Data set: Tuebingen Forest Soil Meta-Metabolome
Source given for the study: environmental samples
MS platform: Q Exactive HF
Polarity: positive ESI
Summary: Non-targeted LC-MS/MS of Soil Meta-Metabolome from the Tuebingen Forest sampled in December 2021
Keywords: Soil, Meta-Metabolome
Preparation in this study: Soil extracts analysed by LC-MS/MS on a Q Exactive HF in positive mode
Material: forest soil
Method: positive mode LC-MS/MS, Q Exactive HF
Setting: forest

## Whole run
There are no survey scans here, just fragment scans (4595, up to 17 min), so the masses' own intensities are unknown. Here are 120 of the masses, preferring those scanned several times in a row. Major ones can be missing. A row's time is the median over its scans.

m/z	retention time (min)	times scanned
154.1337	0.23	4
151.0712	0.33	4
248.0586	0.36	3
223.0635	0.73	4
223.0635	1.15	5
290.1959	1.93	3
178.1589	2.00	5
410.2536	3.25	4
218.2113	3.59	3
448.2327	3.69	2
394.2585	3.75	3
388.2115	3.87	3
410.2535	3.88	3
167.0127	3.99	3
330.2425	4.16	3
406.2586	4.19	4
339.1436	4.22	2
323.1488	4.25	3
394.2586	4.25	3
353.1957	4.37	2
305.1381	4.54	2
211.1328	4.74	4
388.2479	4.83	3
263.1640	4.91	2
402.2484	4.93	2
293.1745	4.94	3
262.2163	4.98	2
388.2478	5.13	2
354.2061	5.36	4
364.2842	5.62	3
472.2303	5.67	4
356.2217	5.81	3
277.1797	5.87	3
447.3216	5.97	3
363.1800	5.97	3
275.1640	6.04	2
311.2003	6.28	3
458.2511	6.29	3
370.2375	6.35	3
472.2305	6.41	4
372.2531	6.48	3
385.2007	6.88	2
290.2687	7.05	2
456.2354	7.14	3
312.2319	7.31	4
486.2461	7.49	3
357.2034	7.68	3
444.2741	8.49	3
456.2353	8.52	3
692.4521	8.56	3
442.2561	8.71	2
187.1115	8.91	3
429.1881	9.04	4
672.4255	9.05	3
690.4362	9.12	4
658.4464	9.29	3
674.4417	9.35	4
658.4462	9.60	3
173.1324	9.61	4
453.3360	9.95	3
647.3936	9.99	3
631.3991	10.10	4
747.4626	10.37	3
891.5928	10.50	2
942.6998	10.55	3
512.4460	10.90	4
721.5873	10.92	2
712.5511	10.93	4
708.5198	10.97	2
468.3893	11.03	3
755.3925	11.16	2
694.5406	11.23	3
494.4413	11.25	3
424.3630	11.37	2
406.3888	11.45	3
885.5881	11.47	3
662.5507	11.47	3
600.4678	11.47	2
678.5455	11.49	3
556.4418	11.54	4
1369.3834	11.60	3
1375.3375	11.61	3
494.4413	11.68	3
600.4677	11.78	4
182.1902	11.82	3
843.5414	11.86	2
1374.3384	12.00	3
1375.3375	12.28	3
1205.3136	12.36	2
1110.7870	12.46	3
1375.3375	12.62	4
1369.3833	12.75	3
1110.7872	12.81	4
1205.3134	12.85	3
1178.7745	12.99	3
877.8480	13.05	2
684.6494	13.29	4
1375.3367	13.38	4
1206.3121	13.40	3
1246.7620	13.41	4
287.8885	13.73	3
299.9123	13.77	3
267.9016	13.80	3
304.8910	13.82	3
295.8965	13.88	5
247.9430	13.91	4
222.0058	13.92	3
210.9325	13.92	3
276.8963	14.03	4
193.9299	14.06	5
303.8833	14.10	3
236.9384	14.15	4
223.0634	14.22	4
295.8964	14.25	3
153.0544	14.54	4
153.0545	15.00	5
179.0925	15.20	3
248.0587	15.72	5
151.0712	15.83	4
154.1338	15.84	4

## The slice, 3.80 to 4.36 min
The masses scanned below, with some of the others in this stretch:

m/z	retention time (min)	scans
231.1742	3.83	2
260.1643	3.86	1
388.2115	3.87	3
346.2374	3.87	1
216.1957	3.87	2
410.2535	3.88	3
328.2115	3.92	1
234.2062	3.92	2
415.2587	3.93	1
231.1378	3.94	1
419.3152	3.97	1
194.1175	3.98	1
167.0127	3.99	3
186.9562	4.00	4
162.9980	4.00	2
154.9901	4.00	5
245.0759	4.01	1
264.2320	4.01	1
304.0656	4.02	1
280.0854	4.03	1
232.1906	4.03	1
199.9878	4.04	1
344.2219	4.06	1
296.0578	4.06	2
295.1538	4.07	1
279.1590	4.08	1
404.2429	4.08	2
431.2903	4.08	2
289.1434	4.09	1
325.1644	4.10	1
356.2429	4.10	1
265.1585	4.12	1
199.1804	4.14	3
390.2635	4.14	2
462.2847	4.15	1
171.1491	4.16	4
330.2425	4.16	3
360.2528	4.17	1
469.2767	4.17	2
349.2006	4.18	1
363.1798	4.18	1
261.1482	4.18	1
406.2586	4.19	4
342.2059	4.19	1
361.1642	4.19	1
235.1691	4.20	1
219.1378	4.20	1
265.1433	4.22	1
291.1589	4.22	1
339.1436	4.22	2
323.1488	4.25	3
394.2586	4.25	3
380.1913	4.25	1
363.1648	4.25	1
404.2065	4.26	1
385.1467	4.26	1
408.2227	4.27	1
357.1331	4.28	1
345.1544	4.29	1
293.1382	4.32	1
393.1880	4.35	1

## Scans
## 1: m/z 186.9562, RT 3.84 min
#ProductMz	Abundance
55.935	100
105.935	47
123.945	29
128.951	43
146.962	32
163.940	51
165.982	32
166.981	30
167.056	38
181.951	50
Reads as inorganic or metal-containing ion. Confidence 0.80.

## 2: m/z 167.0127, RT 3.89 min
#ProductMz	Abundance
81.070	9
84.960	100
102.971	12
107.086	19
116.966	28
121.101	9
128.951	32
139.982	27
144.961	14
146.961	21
Reads as inorganic or metal-containing ion. This scan alone may not settle the call. Confidence 0.78.

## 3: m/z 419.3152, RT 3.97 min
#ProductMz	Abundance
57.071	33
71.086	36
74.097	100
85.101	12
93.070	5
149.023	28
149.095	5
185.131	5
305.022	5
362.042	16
Likely formula C26H42O4 ([M+H]+, ion C26H43O4+). Some main peaks are unassigned, so the spectrum may be mixed.

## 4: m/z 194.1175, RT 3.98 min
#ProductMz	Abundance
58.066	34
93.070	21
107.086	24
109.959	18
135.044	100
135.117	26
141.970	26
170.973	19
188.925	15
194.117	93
Likely formula C11H15NO2 ([M+H]+, ion C11H16NO2+). Confidence 0.81.
Annotated peaks: 58.066 C3H8N+; 93.070 C7H9+; 107.086 C8H11+ (C3H5NO2 lost); 135.044 C8H7O2+ (C3H9N lost); 194.117 C11H16NO2+ (precursor)
Candidates for C11H15NO2 [M+H]+, with the chance of each: 1,3-Benzodioxolylbutanamine, CCC(N)Cc1ccc2c(c1)OCO2, p=0.06; 1-isocyanato-3-methyl-2-oxatricyclo[3.3.1.13,7]decane, CC12CC3CC(C1)CC(N=C=O)(C3)O2, p=0.04; CNC(C)Cc1cccc(C(=O)O)c1 (in silico), p=0.03; not listed, p=0.87

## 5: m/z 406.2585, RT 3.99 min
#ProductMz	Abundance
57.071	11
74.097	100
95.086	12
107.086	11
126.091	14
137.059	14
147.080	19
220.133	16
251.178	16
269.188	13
Ion formula probably C23H36NO5+. Confidence 0.69.
Annotated peaks: 57.071 C4H9+; 74.097 C4H12N+; 95.086 C7H11+; 107.086 C8H11+; 126.091 C7H12NO+; 137.059 C8H9O2+; 147.080 C10H11O+; 220.133 C13H18NO2+

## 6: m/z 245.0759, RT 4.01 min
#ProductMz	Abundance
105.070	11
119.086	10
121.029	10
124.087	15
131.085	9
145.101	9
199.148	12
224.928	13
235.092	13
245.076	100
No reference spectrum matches. No formula scored well. By mass alone: 124.087 C6H10N3+, 119.086 C9H11+, 105.070 C8H9+.

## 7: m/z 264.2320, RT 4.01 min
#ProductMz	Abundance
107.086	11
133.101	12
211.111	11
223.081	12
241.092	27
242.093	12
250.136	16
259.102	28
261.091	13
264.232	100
Ion formula probably C17H30NO+.

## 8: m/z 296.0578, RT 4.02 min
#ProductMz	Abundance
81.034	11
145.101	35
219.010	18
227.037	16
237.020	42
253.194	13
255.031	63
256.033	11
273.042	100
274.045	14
Probably not a sample metabolite as such: iron adduct ion, FeC12H18NO4+. Confidence 0.60.

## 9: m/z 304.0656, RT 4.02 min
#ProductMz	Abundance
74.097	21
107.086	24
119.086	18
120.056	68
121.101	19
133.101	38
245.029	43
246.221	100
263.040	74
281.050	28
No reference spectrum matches. No formula scored well. By mass alone: 120.056 C6H6N3+, 119.086 C9H11+, 107.086 C8H11+.

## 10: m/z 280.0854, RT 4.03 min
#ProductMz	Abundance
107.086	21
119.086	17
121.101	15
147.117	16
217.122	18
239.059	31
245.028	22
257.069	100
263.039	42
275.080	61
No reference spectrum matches. No formula scored well. By mass alone: 119.086 C9H11+, 107.086 C8H11+.

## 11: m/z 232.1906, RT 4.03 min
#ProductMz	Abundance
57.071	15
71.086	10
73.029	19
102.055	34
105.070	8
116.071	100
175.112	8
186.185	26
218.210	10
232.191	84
Likely formula C12H25NO3 ([M+H]+, ion C12H26NO3+). Confidence 0.83. Likely class: Carboxylic acids and derivatives.
Annotated peaks: 57.071 C4H9+; 71.086 C5H11+; 73.029 C3H5O2+; 102.055 C4H8NO2+; 105.070 C8H9+; 116.071 C5H10NO2+; 186.185 C11H24NO+ (CH2O2 lost); 232.191 C12H26NO3+ (precursor)
Candidates for C12H25NO3 [M+H]+, with the chance of each: CCCCCCCCNC(C(=O)O)C(C)O, p=0.12; not listed, p=0.88

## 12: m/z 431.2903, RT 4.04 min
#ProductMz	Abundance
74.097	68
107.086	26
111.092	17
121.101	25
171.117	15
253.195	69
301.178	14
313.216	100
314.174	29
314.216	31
The ion is C25H39N2O4+. Another ion of the same compound would help confirm this. Confidence 0.95.
Annotated peaks: 74.097 C4H12N+; 107.086 C8H11+; 111.092 C6H11N2+; 253.195 C19H25+; 313.216 C21H29O2+

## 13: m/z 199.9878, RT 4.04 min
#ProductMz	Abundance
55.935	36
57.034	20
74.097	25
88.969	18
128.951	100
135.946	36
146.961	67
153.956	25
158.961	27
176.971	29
Reads as inorganic or metal-containing ion. Confidence 0.80.

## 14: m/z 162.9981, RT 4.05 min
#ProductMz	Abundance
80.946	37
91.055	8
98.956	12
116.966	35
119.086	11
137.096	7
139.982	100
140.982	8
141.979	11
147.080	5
Reads as inorganic or metal-containing ion. Confidence 0.80.

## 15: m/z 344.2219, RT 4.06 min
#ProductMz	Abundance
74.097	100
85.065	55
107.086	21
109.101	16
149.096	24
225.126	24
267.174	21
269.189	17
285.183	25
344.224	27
Ion formula probably C21H30NO3+. Confidence 0.79.
Annotated peaks: 74.097 C4H12N+; 85.065 C5H9O+; 107.086 C8H11+; 109.101 C8H13+; 149.096 C10H13O+; 267.174 C19H23O+ (C2H7NO2 lost); 269.189 C19H25O+ (C2H5NO2 lost); 344.224 C21H30NO3+ (precursor)

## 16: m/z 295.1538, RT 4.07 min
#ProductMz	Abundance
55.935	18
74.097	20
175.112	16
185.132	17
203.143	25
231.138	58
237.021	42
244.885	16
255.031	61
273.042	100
The ion is C16H23O5+. This scan alone may not settle the call. Some main peaks are unassigned, so the spectrum may be mixed.

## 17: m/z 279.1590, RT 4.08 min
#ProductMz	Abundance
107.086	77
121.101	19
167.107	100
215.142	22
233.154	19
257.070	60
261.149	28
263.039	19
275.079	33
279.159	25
Likely formula C16H22O4 ([M+H]+, ion C16H23O4+). Confidence 0.84.
Annotated peaks: 107.086 C8H11+; 167.107 C10H15O2+; 233.154 C15H21O2+ (CH2O2 lost); 261.149 C16H21O3+ (H2O lost); 279.159 C16H23O4+ (precursor)

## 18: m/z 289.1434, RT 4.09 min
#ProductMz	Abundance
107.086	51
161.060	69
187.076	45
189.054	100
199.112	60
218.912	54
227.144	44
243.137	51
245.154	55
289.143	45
The ion is C17H21O4+. Confidence 0.94.
Annotated peaks: 107.086 C8H11+; 161.060 C10H9O2+; 187.076 C12H11O2+; 189.054 C11H9O3+; 199.112 C14H15O+ (C3H6O3 lost); 227.144 C16H19O+ (CH2O3 lost); 243.137 C16H19O2+ (CH2O2 lost); 245.154 C16H21O2+ (CO2 lost); 289.143 C17H21O4+ (precursor)

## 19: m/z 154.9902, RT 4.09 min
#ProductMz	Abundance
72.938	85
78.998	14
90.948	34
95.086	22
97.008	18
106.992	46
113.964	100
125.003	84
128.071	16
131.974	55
Probably not a sample metabolite as such: iron adduct ion, FeC4H7N2O+. Confidence 0.90.

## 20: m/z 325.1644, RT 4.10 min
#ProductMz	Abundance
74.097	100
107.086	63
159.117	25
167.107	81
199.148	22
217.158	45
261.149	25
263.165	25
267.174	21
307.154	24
Likely formula C17H24O6 ([M+H]+, ion C17H25O6+). Confidence 0.87.
Annotated peaks: 107.086 C8H11+; 167.107 C10H15O2+; 199.148 C15H19+; 217.158 C15H21O+; 261.149 C16H21O3+ (CH2O2 + H2O lost); 263.165 C16H23O3+ (CH2O3 lost); 307.154 C17H23O5+ (H2O lost)

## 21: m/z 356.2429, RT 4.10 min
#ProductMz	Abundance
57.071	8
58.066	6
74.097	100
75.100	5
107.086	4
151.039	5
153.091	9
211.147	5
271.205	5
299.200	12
The ion is C19H34NO5+. This scan alone may not settle the call. Confidence 0.94.
Annotated peaks: 57.071 C4H9+; 151.039 C8H7O3+; 153.091 C9H13O2+; 211.147 C16H19+

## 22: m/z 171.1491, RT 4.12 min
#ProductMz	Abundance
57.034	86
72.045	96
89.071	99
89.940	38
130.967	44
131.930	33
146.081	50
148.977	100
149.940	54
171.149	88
Likely formula C9H18N2O ([M+H]+, ion C9H19N2O+). Some main peaks are unassigned, so the spectrum may be mixed.

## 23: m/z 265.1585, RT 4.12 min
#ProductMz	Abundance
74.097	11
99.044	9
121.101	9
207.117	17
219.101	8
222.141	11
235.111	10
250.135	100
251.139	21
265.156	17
Ion formula probably C19H21O+. Confidence 0.79.
Annotated peaks: 207.117 C16H15+ (C3H6O lost); 222.141 C17H18+•; 235.111 C17H15O+ (C2H6 lost); 250.135 C18H18O+•; 265.156 C19H21O+ (precursor)

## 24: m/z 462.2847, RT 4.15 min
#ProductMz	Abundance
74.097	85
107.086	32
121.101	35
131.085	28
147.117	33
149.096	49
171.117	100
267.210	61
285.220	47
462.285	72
The ion is C26H40NO6+. Confidence 0.99.
Annotated peaks: 107.086 C8H11+; 149.096 C10H13O+; 267.210 C20H27+; 462.285 C26H40NO6+ (precursor)

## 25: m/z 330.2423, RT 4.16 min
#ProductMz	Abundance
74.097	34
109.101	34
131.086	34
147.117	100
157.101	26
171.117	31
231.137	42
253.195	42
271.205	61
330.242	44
The ion is C21H32NO2+. Confidence 0.96.
Annotated peaks: 74.097 C4H12N+; 109.101 C8H13+; 157.101 C12H13+; 231.137 C15H19O2+ (C6H13N lost); 253.195 C19H25+ (C2H7NO2 lost); 271.205 C19H27O+ (C2H5NO lost); 330.242 C21H32NO2+ (precursor)

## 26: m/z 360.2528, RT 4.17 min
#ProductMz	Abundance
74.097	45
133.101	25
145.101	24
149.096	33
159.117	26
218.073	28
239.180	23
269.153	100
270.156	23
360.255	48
The ion is C22H34NO3+. Confidence 0.91.
Annotated peaks: 74.097 C4H12N+; 149.096 C10H13O+; 239.180 C18H23+; 360.255 C22H34NO3+ (precursor)

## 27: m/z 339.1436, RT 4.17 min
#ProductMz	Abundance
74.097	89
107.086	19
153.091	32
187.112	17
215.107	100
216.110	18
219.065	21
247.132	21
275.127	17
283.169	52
Likely formula C17H22O7 ([M+H]+, ion C17H23O7+). Confidence 0.90.
Annotated peaks: 107.086 C8H11+; 153.091 C9H13O2+; 187.112 C13H15O+; 215.107 C14H15O2+; 219.065 C12H11O4+; 247.132 C15H19O3+ (C2H4O4 lost)

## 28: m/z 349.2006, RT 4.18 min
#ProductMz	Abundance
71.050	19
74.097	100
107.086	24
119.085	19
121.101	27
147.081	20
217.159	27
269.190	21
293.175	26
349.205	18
Likely formula C20H28O5 ([M+H]+, ion C20H29O5+). Confidence 0.90.
Annotated peaks: 71.050 C4H7O+; 107.086 C8H11+; 119.085 C9H11+; 147.081 C10H11O+; 217.159 C15H21O+; 269.190 C19H25O+ (CH4O4 lost); 293.175 C17H25O4+ (C3H4O lost); 349.205 C20H29O5+ (precursor)
Candidates for C20H28O5 [M+H]+, with the chance of each: Gibberellin A53, C=C1CC23CC1(O)CCC2C1(C)CCCC(C)(C(=O)O)C1C3C(=O)O, p=0.15; Gibberellin A14, C=C1CC23CC1CCC2C1(C)CCC(O)C(C)(C(=O)O)C1C3C(=O)O, p=0.06; not listed, p=0.79

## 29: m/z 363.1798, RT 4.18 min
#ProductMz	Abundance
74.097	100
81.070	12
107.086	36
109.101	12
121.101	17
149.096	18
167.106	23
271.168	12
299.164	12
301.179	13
The ion is C20H27O6+. Confidence 1.00.
Annotated peaks: 81.070 C6H9+; 107.086 C8H11+; 109.101 C8H13+; 149.096 C10H13O+; 167.106 C10H15O2+; 299.164 C19H23O3+ (CH2O2 + H2O lost)

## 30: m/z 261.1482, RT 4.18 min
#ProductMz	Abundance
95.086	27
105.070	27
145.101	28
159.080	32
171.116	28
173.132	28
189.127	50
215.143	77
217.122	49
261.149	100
The ion is C16H21O3+. Confidence 1.00.
Annotated peaks: 95.086 C7H11+; 105.070 C8H9+; 159.080 C11H11O+; 189.127 C13H17O+ (C3H4O2 lost); 215.143 C15H19O+ (CH2O2 lost); 217.122 C14H17O2+ (C2H4O lost); 261.149 C16H21O3+ (precursor)

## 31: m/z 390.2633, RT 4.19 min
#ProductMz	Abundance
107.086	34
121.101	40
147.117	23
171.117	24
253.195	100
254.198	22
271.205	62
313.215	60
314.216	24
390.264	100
The ion is C23H36NO4+. Confidence 0.99.
Annotated peaks: 107.086 C8H11+; 253.195 C19H25+; 271.205 C19H27O+; 313.215 C21H29O2+ (C2H7NO2 lost); 390.264 C23H36NO4+ (precursor)

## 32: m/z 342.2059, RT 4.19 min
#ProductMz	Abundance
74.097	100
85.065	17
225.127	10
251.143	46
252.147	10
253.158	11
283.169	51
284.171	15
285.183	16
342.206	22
Ion formula probably C21H28NO3+. Confidence 0.75.
Annotated peaks: 74.097 C4H12N+; 85.065 C5H9O+; 225.127 C16H17O+; 251.143 C18H19O+ (C3H9NO2 lost); 283.169 C19H23O2+ (C2H5NO lost); 342.206 C21H28NO3+ (precursor)

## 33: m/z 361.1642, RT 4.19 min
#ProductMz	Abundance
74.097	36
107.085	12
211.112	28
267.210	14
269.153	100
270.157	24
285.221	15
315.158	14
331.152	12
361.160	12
Likely formula C20H24O6 ([M+H]+, ion C20H25O6+). Confidence 0.72.
Annotated peaks: 107.085 C8H11+; 211.112 C15H15O+; 269.153 C18H21O2+ (C2H4O4 lost)

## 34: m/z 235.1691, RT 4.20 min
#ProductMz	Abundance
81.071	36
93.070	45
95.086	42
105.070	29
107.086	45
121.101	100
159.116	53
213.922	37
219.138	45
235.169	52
Likely formula C15H22O2 ([M+H]+, ion C15H23O2+). Confidence 0.84.
Annotated peaks: 81.071 C6H9+; 93.070 C7H9+; 95.086 C7H11+; 105.070 C8H9+; 107.086 C8H11+; 219.138 C14H19O2+ (CH4 lost); 235.169 C15H23O2+ (precursor)

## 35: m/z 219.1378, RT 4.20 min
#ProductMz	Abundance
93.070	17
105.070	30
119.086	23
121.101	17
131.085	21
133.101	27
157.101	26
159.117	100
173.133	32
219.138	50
The ion is C14H19O2+. Confidence 1.00.
Annotated peaks: 93.070 C7H9+; 105.070 C8H9+; 119.086 C9H11+; 157.101 C12H13+ (C2H6O2 lost); 219.138 C14H19O2+ (precursor)

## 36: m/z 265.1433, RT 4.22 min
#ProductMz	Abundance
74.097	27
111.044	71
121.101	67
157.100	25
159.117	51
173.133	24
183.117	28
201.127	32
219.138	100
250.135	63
Likely formula C15H20O4 ([M+H]+, ion C15H21O4+). Confidence 0.98.
Annotated peaks: 111.044 C6H7O2+; 183.117 C14H15+; 201.127 C14H17O+ (CH2O2 + H2O lost); 219.138 C14H19O2+ (CH2O2 lost)

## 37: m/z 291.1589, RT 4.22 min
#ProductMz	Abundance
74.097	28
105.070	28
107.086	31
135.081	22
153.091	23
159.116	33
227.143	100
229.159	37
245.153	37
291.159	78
Likely formula C17H22O4 ([M+H]+, ion C17H23O4+). Confidence 0.75.
Annotated peaks: 105.070 C8H9+; 107.086 C8H11+; 135.081 C9H11O+; 153.091 C9H13O2+; 227.143 C16H19O+ (CH2O2 + H2O lost); 229.159 C16H21O+ (CH2O3 lost); 245.153 C16H21O2+ (CH2O2 lost); 291.159 C17H23O4+ (precursor)

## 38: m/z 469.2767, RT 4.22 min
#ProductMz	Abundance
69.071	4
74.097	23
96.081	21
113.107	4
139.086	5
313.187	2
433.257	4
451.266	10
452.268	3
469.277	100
[M+H]+ of C21H36N6O6, probably O=C(O)CCCCCNc1nc(NCCCCCC(=O)O)nc(NCCCCCC(=O)O)n1. Confidence 0.72.
Annotated peaks: 69.071 C5H9+; 74.097 C4H12N+; 96.081 C6H10N+; 113.107 C6H13N2+; 139.086 C7H11N2O+; 313.187 C14H25N4O4+; 433.257 C21H33N6O4+ (2 H2O lost); 451.266 C21H35N6O5+ (H2O lost); 469.277 C21H37N6O6+ (precursor)
Candidates for C21H36N6O6 [M+H]+, with the chance of each: O=C(O)CCCCCNc1nc(NCCCCCC(=O)O)nc(NCCCCCC(=O)O)n1, p=0.72; not listed, p=0.28

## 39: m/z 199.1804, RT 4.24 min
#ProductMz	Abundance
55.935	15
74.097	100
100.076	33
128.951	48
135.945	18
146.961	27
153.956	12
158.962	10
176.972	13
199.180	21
Likely formula C11H22N2O ([M+H]+, ion C11H23N2O+).

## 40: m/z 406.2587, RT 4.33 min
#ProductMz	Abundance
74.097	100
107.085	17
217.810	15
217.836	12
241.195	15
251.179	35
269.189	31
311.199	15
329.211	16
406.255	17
The ion is C23H36NO5+. Confidence 0.99.
Annotated peaks: 107.085 C8H11+; 241.195 C18H25+; 329.211 C21H29O3+ (C2H7NO2 lost); 406.255 C23H36NO5+ (precursor)

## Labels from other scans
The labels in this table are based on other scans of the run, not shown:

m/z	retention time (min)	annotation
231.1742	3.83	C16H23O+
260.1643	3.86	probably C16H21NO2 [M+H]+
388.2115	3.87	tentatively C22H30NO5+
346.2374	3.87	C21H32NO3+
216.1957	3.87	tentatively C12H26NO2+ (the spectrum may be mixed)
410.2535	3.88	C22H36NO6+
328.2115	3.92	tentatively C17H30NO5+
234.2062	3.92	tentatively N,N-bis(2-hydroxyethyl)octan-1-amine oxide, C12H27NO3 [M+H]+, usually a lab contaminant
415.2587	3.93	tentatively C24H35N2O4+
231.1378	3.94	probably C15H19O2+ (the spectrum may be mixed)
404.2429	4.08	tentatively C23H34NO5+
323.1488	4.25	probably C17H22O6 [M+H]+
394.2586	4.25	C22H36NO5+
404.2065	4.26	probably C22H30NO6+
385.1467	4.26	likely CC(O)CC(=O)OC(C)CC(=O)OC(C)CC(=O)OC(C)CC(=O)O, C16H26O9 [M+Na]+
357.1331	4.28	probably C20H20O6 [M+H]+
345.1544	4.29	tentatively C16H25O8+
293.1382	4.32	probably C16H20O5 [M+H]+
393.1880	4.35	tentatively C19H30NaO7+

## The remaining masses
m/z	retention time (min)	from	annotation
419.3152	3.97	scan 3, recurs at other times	probably C26H42O4 [M+H]+ (the spectrum may be mixed) (perhaps background, or a peak's tail)
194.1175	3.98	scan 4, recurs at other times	probably C11H15NO2 [M+H]+ (perhaps background, or a peak's tail)
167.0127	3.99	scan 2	probably an inorganic or metal-containing ion
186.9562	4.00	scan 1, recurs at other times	probably an inorganic or metal-containing ion (perhaps background, or a peak's tail)
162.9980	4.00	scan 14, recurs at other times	probably an inorganic or metal-containing ion (perhaps background, or a peak's tail)
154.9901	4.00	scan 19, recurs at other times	probably an iron adduct ion (perhaps background, or a peak's tail)
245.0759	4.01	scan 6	unknown
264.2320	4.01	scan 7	tentatively C17H30NO+
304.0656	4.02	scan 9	unknown
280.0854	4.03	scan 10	unknown
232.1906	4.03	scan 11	probably C12H25NO3 [M+H]+
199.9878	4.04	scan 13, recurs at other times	probably an inorganic or metal-containing ion (perhaps background, or a peak's tail)
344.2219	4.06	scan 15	tentatively C21H30NO3+
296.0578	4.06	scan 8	probably an iron adduct ion
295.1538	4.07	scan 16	probably C16H23O5+ (the spectrum may be mixed)
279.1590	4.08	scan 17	probably C16H22O4 [M+H]+
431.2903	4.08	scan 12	probably C25H39N2O4+
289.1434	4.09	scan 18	C17H21O4+
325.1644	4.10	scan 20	probably C17H24O6 [M+H]+
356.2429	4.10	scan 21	probably C19H34NO5+
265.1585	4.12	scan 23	tentatively C19H21O+
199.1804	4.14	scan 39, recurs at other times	probably C11H22N2O [M+H]+ (perhaps background, or a peak's tail)
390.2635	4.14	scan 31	C23H36NO4+
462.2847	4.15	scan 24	C26H40NO6+
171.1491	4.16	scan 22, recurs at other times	probably C9H18N2O [M+H]+ (the spectrum may be mixed) (perhaps background, or a peak's tail)
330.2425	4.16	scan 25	C21H32NO2+
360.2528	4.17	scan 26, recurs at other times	C22H34NO3+ (perhaps background, or a peak's tail)
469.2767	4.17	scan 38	likely O=C(O)CCCCCNc1nc(NCCCCCC(=O)O)nc(NCCCCCC(=O)O)n1, C21H36N6O6 [M+H]+, usually a lab contaminant
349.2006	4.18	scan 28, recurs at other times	probably C20H28O5 [M+H]+ (perhaps background, or a peak's tail)
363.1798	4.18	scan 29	C20H27O6+
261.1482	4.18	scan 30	C16H21O3+
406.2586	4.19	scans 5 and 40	tentatively C23H36NO5+
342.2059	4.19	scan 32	tentatively C21H28NO3+
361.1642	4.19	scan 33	probably C20H24O6 [M+H]+
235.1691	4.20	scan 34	probably C15H22O2 [M+H]+
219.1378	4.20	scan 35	C14H19O2+
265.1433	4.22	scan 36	probably C15H20O4 [M+H]+
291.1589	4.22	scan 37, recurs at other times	probably C17H22O4 [M+H]+ (perhaps background, or a peak's tail)
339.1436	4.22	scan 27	probably C17H22O7 [M+H]+
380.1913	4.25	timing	probably [M+NH4]+ of the molecule that gives 385.1467 (C16H26O9)
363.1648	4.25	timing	probably [M+H]+ of the molecule that gives 385.1467 (C16H26O9)
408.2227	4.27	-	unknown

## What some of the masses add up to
- At 4.26 min, 3 masses probably come from one molecule, likely CC(O)CC(=O)OC(C)CC(=O)OC(C)CC(=O)OC(C)CC(=O)O (C16H26O9): 385.1467 [M+Na]+, 363.1648 [M+H]+ and 380.1913 [M+NH4]+.